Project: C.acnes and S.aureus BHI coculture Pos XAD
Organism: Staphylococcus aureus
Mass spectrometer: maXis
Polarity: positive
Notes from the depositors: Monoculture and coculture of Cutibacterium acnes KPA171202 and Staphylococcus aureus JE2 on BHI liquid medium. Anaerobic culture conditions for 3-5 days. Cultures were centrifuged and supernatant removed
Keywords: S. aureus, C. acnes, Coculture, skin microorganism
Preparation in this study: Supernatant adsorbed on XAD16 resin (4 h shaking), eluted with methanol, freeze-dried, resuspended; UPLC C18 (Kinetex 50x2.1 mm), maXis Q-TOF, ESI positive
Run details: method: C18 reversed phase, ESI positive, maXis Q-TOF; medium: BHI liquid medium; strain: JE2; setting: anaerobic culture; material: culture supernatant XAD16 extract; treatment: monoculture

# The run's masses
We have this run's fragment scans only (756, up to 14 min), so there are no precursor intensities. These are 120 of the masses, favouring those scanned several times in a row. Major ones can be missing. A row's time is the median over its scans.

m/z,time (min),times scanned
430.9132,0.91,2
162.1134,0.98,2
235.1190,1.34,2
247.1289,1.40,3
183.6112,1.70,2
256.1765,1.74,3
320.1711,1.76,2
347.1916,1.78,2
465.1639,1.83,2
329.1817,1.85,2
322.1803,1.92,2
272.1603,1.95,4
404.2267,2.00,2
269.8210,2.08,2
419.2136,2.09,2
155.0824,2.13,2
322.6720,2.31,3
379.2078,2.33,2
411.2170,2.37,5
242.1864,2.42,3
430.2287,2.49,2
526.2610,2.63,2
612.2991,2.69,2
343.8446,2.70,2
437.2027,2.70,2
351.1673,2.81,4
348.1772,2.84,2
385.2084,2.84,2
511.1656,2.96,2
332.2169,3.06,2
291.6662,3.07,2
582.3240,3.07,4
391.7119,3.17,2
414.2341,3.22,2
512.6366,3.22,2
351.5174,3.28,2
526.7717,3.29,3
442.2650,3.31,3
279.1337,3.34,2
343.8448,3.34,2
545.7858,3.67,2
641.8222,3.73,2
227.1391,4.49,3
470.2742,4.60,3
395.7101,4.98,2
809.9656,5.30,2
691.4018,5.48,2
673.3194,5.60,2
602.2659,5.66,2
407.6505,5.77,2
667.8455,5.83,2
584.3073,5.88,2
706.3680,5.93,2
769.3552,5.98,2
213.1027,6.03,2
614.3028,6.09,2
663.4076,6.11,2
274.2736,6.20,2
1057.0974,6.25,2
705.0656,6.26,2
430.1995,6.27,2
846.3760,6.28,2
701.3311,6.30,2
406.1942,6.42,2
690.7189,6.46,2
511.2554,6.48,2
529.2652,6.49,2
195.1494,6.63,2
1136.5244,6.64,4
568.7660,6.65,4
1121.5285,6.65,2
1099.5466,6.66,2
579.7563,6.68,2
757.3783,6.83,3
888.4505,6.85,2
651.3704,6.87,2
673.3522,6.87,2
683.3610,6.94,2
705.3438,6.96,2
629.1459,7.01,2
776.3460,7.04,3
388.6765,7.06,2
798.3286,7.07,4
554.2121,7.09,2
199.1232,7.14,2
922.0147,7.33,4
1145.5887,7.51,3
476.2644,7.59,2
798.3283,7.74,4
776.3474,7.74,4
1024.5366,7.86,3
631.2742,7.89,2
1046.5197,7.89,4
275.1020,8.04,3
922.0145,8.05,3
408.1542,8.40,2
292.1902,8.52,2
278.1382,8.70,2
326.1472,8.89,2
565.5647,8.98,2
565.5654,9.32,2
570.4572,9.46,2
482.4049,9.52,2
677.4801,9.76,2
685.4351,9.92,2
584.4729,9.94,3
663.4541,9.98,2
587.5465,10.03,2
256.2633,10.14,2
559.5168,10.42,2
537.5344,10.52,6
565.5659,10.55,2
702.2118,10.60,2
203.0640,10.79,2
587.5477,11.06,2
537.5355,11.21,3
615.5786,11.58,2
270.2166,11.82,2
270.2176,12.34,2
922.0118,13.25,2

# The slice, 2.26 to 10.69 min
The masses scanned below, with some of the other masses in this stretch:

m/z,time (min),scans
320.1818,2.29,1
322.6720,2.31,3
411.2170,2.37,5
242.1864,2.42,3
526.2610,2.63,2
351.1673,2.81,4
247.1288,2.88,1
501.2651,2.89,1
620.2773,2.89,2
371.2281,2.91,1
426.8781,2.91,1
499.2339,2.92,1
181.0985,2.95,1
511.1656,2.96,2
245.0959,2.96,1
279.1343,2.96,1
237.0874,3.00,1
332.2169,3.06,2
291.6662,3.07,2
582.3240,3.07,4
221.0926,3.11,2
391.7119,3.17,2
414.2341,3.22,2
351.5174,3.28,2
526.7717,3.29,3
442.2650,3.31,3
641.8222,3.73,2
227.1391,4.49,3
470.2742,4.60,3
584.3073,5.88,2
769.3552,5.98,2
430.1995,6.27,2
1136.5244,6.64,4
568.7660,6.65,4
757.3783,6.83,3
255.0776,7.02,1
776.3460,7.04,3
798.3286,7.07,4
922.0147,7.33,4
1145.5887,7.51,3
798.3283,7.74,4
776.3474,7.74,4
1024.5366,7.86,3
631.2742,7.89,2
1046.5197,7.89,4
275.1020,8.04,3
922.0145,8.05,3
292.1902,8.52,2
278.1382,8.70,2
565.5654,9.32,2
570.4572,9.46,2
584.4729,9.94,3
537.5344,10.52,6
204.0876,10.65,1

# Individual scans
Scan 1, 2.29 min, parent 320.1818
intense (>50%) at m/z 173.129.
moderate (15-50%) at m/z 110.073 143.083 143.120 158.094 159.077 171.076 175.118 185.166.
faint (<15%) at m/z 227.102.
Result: No formula scored well. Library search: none.

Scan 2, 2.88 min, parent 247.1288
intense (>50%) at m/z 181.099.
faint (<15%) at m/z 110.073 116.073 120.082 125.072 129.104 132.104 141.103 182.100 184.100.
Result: The ion is C10H19N2O5+. A better scan would help confirm this.

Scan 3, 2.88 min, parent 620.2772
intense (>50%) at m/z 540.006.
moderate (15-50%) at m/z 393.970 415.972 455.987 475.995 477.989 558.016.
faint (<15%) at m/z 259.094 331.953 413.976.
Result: The ion is C25H42N5O13+. A better scan would help confirm this. Much of the strong signal is not assigned to this ion.

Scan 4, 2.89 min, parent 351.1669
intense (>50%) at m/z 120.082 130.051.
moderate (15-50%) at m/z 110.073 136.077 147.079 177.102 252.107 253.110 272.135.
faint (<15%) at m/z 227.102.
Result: The ion is C16H23N4O5+.

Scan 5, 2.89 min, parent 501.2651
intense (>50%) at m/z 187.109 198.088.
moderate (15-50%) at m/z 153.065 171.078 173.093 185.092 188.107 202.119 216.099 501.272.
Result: Tentative composition C21H37N6O8+.
Annotated peaks:
- m/z 153.065 C7H9N2O2+
- m/z 171.078 C10H9N3+•
- m/z 173.093 C10H11N3+•
- m/z 185.092 C8H13N2O3+
- m/z 187.109 C11H13N3+•
- m/z 188.107 C12H14NO+
- m/z 202.119 C8H16N3O3+

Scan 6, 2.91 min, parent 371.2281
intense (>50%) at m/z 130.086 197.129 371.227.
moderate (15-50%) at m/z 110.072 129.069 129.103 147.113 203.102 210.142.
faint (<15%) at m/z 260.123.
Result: Ion C17H31N4O5+, likely [M+H]+ of C17H30N4O5; structure open.
Structure candidates for C17H30N4O5 [M+H]+, most likely first:
- Pyroglutamylisoleucyllysine, CCC(C)C(NC(=O)C1CCC(=O)N1)C(=O)NC(CCCCN)C(=O)O, p=0.11
- PyroGlu-Leu-Lys, CC(C)CC(NC(=O)C1CCC(=O)N1)C(=O)NC(CCCCN)C(=O)O, p=0.11
- not listed, p=0.78
Annotated peaks:
- m/z 129.069 C10H9+
- m/z 130.086 C6H12NO2+
- m/z 147.113 C6H15N2O2+
- m/z 197.129 C10H17N2O2+ (C7H14N2O3 lost)
- m/z 203.102 C8H15N2O4+ (C9H16N2O lost)
- m/z 260.123 C10H18N3O5+ (C7H13N lost)
- m/z 371.227 C17H31N4O5+ (precursor)

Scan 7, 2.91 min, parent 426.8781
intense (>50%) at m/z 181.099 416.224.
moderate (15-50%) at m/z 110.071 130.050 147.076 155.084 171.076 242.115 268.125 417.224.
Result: Small ions: 155.084 C12H11+, 130.050 C5H8NO3+. No formula scored well. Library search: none.

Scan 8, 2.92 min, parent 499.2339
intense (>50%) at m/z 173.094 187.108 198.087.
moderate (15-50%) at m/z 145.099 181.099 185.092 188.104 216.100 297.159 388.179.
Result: No formula scored well. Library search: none.

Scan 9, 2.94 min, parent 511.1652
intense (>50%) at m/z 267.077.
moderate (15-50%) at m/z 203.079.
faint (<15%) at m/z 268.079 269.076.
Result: Tentative composition C20H32N4NaO6S2+. Likely class: Carboxylic acids and derivatives.
Annotated peaks:
- m/z 203.079 C9H12N2NaO2+

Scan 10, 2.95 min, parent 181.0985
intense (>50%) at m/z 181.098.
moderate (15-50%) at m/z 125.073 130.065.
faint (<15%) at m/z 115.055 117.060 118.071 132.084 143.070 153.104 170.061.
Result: Tentative composition C7H18O3P+. A better scan would help confirm this.

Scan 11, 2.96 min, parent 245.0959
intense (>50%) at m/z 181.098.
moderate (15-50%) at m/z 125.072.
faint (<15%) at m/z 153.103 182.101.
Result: Tentative composition C10H17N2O3S+. A better scan would help confirm this.

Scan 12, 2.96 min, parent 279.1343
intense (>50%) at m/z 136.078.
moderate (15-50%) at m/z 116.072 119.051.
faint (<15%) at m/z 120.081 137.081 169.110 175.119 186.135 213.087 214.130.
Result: [M+H]+ of C14H18N2O4; a weak lead is tyrosyl-proline, NC(Cc1ccc(O)cc1)C(=O)N1CCCC1C(=O)O or something close to it. Much of the strong signal is not assigned to this ion.

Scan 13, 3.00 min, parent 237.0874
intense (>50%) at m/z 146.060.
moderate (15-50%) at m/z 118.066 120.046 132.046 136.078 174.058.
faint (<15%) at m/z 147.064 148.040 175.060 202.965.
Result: The ion is C11H13N2O4+. A better scan would help confirm this.

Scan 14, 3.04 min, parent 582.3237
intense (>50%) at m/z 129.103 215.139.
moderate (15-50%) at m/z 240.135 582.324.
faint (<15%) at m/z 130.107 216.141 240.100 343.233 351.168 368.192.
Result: Ion C26H44N7O8+, likely [M+H]+ of C26H43N7O8; structure open.
Annotated peaks:
- m/z 215.139 C10H19N2O3+
- m/z 240.100 C15H14NO2+
- m/z 343.233 C16H31N4O4+
- m/z 351.168 C18H25NO6+•
- m/z 368.192 C16H26N5O5+
- m/z 582.324 C26H44N7O8+ (precursor)

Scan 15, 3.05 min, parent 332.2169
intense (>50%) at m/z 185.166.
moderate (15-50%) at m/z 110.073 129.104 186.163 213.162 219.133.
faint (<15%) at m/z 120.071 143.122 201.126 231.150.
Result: Tentative composition C15H30N3O5+. A better scan would help confirm this.

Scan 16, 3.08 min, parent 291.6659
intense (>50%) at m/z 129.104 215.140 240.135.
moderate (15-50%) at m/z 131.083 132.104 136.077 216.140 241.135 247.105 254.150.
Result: No formula scored well. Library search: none.

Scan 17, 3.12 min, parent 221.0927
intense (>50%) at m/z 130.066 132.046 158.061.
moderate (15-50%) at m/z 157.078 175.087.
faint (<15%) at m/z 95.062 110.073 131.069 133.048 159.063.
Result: The ion is C11H13N2O3+. A better scan would help confirm this.

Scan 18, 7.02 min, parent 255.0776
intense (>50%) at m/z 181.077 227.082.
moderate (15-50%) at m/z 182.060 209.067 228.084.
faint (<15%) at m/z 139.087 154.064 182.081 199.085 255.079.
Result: Neutral losses: CO to 227.082, C2H2O3 to 181.077. No formula scored well. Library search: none.

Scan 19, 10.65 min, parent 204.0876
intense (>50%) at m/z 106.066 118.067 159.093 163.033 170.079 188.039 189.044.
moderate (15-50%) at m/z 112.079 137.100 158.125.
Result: No formula scored well. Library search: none.

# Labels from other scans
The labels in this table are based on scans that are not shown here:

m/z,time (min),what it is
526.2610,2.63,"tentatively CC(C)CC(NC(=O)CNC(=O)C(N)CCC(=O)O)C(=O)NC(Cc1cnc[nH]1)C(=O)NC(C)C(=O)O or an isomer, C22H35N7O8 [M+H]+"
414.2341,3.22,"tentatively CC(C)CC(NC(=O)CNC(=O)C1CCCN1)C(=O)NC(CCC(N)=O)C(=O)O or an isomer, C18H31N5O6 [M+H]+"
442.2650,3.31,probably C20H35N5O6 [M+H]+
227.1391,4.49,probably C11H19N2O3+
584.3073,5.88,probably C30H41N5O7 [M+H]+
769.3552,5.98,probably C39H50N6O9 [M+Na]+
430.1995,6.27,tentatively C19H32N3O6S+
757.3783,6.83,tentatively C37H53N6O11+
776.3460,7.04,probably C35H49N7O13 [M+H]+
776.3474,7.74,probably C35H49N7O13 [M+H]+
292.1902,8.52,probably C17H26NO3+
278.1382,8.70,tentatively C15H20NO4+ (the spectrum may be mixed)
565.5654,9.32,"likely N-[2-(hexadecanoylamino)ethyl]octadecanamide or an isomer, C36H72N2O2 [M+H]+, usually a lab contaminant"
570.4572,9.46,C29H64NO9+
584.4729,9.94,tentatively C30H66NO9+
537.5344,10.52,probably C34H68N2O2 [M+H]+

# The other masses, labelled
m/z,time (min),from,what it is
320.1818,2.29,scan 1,unknown
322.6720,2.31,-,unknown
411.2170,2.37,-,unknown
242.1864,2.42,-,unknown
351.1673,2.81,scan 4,probably C16H23N4O5+
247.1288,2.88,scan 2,probably C10H19N2O5+
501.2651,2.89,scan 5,tentatively C21H37N6O8+
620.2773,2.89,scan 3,probably C25H42N5O13+ (the spectrum may be mixed)
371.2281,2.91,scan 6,probably C17H30N4O5 [M+H]+
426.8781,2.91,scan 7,unknown
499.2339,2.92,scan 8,unknown
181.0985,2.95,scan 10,tentatively C7H18O3P+
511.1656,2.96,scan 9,tentatively C20H32N4NaO6S2+
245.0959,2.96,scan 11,tentatively C10H17N2O3S+
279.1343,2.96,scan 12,"tentatively tyrosyl-proline or an isomer, C14H18N2O4 [M+H]+ (the spectrum may be mixed)"
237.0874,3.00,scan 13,probably C11H13N2O4+
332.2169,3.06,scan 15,tentatively C15H30N3O5+
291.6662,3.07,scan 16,unknown
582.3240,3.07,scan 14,probably C26H43N7O8 [M+H]+
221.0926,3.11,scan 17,probably C11H13N2O3+
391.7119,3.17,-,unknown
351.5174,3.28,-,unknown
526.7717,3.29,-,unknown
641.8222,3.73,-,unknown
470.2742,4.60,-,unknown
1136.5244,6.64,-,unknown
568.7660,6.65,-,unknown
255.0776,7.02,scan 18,unknown
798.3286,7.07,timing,probably [M+Na]+ of the molecule that gives 776.3460 (C35H49N7O13)
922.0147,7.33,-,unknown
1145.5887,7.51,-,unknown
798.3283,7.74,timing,probably [M+Na]+ of the molecule that gives 776.3474 (C35H49N7O13)
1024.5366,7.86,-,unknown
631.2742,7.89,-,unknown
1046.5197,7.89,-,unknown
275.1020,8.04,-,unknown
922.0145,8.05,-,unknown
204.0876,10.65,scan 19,unknown

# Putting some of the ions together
- At 7.04 min, 2 masses probably come from one molecule, C35H49N7O13: 776.3460 [M+H]+ and 798.3286 [M+Na]+.
- At 7.74 min, 2 masses probably come from one molecule, C35H49N7O13: 776.3474 [M+H]+ and 798.3283 [M+Na]+.